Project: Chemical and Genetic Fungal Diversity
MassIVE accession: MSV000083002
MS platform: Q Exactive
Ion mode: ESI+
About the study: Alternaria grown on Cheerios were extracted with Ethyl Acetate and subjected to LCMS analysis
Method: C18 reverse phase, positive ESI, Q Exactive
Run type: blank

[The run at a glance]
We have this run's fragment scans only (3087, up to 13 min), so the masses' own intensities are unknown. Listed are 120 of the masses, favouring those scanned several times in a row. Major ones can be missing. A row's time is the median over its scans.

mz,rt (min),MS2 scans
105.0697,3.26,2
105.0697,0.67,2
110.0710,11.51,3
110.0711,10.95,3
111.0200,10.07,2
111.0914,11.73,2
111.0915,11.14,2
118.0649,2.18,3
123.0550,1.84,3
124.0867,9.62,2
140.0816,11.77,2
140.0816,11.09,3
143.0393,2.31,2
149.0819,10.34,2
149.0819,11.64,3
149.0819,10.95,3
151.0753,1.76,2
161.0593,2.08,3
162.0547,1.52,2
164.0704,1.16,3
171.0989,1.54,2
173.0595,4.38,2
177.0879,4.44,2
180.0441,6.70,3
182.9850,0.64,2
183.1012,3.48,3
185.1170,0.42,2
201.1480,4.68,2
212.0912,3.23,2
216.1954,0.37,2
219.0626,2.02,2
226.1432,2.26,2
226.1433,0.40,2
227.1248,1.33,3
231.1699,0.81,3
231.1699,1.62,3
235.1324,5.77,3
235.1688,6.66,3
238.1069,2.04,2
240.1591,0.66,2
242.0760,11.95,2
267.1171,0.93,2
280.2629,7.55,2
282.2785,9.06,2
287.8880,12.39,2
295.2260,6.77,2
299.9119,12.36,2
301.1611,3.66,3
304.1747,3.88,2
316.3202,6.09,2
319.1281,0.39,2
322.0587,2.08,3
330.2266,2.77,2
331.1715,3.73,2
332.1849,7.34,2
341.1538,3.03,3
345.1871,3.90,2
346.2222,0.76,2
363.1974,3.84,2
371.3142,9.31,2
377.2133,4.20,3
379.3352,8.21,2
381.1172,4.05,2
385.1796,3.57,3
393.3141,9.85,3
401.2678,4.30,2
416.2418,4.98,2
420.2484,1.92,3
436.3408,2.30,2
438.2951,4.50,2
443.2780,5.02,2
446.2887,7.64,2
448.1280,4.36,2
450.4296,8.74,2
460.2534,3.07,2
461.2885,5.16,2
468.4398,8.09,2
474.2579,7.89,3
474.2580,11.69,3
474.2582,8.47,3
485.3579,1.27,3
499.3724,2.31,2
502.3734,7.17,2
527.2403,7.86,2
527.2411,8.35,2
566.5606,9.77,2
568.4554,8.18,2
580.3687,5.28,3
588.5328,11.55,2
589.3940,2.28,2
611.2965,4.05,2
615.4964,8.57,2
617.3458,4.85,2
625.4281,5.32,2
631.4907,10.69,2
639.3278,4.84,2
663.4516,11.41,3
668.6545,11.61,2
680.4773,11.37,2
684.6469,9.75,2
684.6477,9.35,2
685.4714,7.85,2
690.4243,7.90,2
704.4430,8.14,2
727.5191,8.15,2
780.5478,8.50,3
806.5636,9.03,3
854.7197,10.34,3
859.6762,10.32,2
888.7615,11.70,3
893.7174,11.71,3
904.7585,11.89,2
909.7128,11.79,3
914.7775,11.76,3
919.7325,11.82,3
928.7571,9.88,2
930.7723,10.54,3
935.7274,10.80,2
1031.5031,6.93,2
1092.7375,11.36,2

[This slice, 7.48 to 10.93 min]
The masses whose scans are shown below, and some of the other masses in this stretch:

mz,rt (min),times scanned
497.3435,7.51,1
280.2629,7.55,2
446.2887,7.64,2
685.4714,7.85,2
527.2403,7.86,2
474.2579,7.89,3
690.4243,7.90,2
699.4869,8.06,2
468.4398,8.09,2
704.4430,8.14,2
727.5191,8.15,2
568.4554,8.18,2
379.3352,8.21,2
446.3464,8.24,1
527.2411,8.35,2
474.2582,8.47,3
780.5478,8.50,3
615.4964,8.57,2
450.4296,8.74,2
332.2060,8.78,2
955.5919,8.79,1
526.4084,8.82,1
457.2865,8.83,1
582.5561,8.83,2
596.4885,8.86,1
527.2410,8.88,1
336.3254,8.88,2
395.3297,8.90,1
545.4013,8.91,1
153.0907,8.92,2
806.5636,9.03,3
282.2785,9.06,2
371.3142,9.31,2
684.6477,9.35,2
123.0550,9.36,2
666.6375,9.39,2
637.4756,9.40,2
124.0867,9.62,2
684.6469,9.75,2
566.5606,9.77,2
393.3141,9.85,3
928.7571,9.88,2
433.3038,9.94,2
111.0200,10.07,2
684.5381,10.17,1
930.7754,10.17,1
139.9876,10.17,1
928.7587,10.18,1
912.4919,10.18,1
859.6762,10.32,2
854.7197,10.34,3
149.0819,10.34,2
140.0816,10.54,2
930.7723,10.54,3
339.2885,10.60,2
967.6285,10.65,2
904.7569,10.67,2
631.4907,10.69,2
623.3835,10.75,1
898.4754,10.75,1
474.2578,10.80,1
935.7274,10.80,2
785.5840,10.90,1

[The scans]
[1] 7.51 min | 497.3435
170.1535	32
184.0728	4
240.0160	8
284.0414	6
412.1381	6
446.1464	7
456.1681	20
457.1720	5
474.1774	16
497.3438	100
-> By mass alone: 170.1535 C10H20NO+.

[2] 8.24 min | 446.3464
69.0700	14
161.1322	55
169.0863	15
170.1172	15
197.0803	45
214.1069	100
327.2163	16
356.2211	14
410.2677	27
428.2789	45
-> By mass alone: 170.1172 C9H16NO2+, 161.1322 C12H17+, 69.0700 C5H9+.

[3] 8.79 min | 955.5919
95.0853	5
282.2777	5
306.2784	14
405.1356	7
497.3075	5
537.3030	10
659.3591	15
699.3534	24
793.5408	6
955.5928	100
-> Neutral losses: C6H10O5 to 793.5408. By mass alone: 95.0853 C7H11+.

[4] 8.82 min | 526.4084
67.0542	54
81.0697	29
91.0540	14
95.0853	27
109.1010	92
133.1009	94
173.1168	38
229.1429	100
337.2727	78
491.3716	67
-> Ion formula probably C30H56NO6+.
Annotated peaks:
- 67.0542: C5H7+
- 81.0697: C6H9+
- 91.0540: C7H7+
- 95.0853: C7H11+
- 109.1010: C8H13+
- 133.1009: C10H13+
- 173.1168: C9H17O3+
- 229.1429: C12H21O4+
- 337.2727: C21H37O3+
- 491.3716: C30H51O5+ (H2O + NH3 lost)

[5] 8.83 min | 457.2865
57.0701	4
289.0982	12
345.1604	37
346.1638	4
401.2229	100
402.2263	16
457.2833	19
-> Ion formula probably C28H42O3P+.
Annotated peaks:
- 289.0982: C16H18O3P+
- 345.1604: C20H26O3P+
- 401.2229: C24H34O3P+ (C4H8 lost)
- 457.2833: precursor
Structure candidates for C28H41O3P [M+H]+, most likely first:
- 0.27 CC(C)(C)c1cc(C(C)(C)C)c2op(O)oc3c(C(C)(C)C)cc(C(C)(C)C)cc3c2c1
- 0.73 other

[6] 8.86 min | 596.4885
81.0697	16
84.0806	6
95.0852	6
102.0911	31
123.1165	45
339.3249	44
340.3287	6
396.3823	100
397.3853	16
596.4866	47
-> Ion C35H66NO6+, likely [M+H]+ of C35H65NO6; structure open.
Annotated peaks:
- 81.0697: C6H9+
- 84.0806: C5H10N+
- 95.0852: C7H11+
- 102.0911: C5H12NO+
- 123.1165: C9H15+
- 339.3249: C22H43O2+
- 396.3823: C25H50NO2+
- 596.4866: precursor
Structure candidates for C35H65NO6 [M+H]+, most likely first:
- 0.15 CCCCCCCCCCCCCCCCCCCC(=O)OCCN1C(C)(C)CC(OC(=O)CCC(=O)O)CC1(C)C (in silico)
- 0.85 other

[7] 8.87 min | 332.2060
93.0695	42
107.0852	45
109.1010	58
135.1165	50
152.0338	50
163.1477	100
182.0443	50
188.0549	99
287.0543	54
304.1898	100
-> Ion formula probably C16H30NO6+. This scan alone may not settle the call.
Annotated peaks:
- 93.0695: C7H9+
- 107.0852: C8H11+
- 109.1010: C8H13+
- 135.1165: C10H15+
- 152.0338: C7H6NO3+
- 163.1477: C12H19+
- 182.0443: C8H8NO4+
- 188.0549: C7H10NO5+

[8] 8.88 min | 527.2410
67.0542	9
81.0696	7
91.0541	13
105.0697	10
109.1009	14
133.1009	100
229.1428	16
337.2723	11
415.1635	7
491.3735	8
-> By mass alone: 133.1009 C10H13+, 109.1009 C8H13+, 105.0697 C8H9+, 91.0541 C7H7+, 81.0696 C6H9+, 67.0542 C5H7+. Formula candidates: C25H39N2O8S+, score 0.50.

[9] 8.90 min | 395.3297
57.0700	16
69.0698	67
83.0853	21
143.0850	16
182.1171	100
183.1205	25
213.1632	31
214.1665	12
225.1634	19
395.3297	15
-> Ion formula C28H43O+; adduct and structure open.
Annotated peaks:
- 57.0700: C4H9+
- 69.0698: C5H9+
- 83.0853: C6H11+
- 143.0850: C11H11+
- 213.1632: C16H21+
- 225.1634: C17H21+
- 395.3297: precursor
Structure candidates for C28H42O [M+H]+, most likely first:
- 0.31 CC(C)C(C)C=CC(C)C1CC=C2C3=C(CCC21C)C1(C)CCC(O)CC1=CC3
- 0.69 other

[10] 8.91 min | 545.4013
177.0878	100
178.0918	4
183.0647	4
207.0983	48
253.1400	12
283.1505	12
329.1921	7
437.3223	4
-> No confident match or formula.

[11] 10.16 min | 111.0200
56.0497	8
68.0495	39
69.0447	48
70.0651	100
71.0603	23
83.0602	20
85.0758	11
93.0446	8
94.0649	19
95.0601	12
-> No annotation.

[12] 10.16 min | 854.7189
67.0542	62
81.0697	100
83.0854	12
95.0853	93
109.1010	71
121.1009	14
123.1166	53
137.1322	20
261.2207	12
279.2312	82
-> Ion C54H96NO6+, likely [M+NH4]+ of C54H92O6; structure open. This scan alone may not settle the call.
Annotated peaks:
- 67.0542: C5H7+
- 81.0697: C6H9+
- 83.0854: C6H11+
- 95.0853: C7H11+
- 109.1010: C8H13+
- 121.1009: C9H13+
- 123.1166: C9H15+
- 137.1322: C10H17+
- 261.2207: C18H29O+
- 279.2312: C18H31O2+

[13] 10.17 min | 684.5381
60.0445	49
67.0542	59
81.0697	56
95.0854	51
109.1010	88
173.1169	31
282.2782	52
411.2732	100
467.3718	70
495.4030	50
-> Ion formula probably C39H74NO8+. This scan alone may not settle the call.
Annotated peaks:
- 67.0542: C5H7+
- 81.0697: C6H9+
- 95.0854: C7H11+
- 109.1010: C8H13+
- 173.1169: C9H17O3+
- 282.2782: C18H36NO+
- 411.2732: C23H39O6+
- 467.3718: C28H51O5+
- 495.4030: C30H55O5+

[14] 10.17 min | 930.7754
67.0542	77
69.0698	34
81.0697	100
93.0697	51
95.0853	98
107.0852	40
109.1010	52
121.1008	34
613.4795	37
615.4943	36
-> Ion C57H104NO8+, likely [M+NH4]+ of C57H100O8; structure open.
Annotated peaks:
- 67.0542: C5H7+
- 69.0698: C5H9+
- 81.0697: C6H9+
- 93.0697: C7H9+
- 95.0853: C7H11+
- 107.0852: C8H11+
- 109.1010: C8H13+
- 121.1008: C9H13+
- 613.4795: C39H65O5+

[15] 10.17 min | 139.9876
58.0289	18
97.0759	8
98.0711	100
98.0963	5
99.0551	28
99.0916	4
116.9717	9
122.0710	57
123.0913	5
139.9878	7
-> No annotation.

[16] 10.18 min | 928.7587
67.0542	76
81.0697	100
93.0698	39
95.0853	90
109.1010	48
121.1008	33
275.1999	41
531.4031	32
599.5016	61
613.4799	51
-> Ion formula probably C57H102NO8+.
Annotated peaks:
- 67.0542: C5H7+
- 81.0697: C6H9+
- 93.0698: C7H9+
- 95.0853: C7H11+
- 109.1010: C8H13+
- 121.1008: C9H13+
- 275.1999: C18H27O2+
- 531.4031: C33H55O5+
- 599.5016: C39H67O4+
- 613.4799: C39H65O5+

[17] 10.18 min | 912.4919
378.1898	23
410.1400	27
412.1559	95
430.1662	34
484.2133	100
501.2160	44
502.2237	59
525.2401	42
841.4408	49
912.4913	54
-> Ion formula probably C46H74NO17+. Another ion of the same compound would help confirm this.
Annotated peaks:
- 378.1898: C20H28NO6+
- 410.1400: C16H26O12+•
- 501.2160: C20H37O14+
- 525.2401: C22H39NO13+•
- 841.4408: C42H67NO16+•
- 912.4913: precursor

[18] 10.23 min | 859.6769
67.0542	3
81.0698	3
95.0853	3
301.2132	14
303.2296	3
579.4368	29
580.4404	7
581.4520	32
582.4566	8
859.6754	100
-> Appears at about the same time as scan 12, and together they fit one molecule, C54H92O6, as [M+NH4]+ there and [M+Na]+ here. The ion is then C54H92NaO6+.
Annotated peaks:
- 67.0542: C5H7+
- 81.0698: C6H9+
- 95.0853: C7H11+
- 301.2132: C18H30NaO2+
- 303.2296: C18H32NaO2+
- 579.4368: C36H60NaO4+
- 581.4520: C36H62NaO4+
- 859.6754: precursor

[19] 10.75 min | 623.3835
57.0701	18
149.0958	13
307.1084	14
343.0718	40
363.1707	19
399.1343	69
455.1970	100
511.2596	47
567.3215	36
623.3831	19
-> Neutral losses: C4H8 to 567.3215. By mass alone: 149.0958 C10H13O+, 57.0701 C4H9+. Formula candidates: C38H56O5P+, score 0.14.

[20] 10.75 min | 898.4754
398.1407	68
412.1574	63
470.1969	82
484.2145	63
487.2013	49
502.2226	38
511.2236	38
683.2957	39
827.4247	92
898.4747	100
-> Unassigned.

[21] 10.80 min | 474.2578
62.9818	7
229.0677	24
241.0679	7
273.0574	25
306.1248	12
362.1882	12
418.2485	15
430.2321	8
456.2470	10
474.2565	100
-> Neutral losses: H2O to 456.2470.

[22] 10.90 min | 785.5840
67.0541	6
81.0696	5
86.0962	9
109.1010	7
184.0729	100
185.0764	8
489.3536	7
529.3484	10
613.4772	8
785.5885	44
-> By mass alone: 109.1010 C8H13+, 86.0962 C5H12N+, 81.0696 C6H9+, 67.0541 C5H7+.

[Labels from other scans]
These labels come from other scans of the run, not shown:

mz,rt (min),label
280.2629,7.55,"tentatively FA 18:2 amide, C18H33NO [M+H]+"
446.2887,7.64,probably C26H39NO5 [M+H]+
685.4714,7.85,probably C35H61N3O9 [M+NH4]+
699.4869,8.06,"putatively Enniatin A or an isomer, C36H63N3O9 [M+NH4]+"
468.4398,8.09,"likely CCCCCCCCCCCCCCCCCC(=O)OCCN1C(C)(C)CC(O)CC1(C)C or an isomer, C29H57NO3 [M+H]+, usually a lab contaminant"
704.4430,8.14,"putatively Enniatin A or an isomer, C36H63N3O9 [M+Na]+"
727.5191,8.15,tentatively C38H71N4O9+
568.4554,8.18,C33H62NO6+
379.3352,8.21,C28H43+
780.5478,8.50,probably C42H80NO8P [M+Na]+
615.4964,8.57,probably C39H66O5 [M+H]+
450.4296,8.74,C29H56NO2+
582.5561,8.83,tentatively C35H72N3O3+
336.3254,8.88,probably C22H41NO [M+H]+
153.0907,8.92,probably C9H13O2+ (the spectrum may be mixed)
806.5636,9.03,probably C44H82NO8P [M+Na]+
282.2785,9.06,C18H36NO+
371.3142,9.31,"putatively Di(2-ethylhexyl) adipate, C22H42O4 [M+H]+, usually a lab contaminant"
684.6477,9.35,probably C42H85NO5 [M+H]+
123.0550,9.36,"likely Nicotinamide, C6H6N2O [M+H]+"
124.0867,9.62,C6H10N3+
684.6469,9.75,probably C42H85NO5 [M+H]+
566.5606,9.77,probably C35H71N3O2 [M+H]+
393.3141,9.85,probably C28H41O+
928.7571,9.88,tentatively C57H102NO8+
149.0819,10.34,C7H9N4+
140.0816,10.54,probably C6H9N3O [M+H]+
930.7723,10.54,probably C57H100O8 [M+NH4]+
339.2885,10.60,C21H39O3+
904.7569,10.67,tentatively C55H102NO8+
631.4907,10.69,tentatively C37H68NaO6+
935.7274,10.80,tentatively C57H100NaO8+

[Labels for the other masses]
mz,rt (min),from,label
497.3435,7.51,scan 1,no label
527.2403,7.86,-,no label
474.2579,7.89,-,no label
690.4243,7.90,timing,probably [M+Na]+ of the molecule that gives 685.4714 (C35H61N3O9)
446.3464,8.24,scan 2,no label
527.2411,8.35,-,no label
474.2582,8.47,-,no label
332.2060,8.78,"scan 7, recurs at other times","tentatively C16H30NO6+ (perhaps background, or a peak's tail)"
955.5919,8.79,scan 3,no label
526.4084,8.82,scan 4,tentatively C30H56NO6+
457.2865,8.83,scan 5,tentatively C28H42O3P+
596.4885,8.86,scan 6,probably C35H65NO6 [M+H]+
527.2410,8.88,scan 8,no label
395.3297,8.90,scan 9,C28H43O+
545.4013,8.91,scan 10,no label
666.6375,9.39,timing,probably [M+H-H2O]+ of the molecule that gives 684.6477 (C42H85NO5)
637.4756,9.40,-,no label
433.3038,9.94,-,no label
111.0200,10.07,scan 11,no label
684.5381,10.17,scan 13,tentatively C39H74NO8+
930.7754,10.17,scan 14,probably C57H100O8 [M+NH4]+
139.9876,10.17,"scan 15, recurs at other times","no label (perhaps background, or a peak's tail)"
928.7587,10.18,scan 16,tentatively C57H102NO8+
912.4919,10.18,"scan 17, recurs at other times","tentatively C46H74NO17+ (perhaps background, or a peak's tail)"
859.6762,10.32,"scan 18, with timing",probably [M+Na]+ of the molecule that gives 854.7197 (C54H92O6)
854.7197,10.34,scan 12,probably C54H92O6 [M+NH4]+
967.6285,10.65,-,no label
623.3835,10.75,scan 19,no label
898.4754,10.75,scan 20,no label
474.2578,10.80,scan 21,no label
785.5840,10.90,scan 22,no label

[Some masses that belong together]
- At 7.85 min, 2 masses probably come from one molecule, C35H61N3O9: 685.4714 [M+NH4]+ and 690.4243 [M+Na]+.
- At 9.35 min, 2 masses probably come from one molecule, C42H85NO5: 684.6477 [M+H]+ and 666.6375 [M+H-H2O]+.
- At 10.34 min, 2 masses probably come from one molecule, C54H92O6: 854.7197 [M+NH4]+ and 859.6762 [M+Na]+.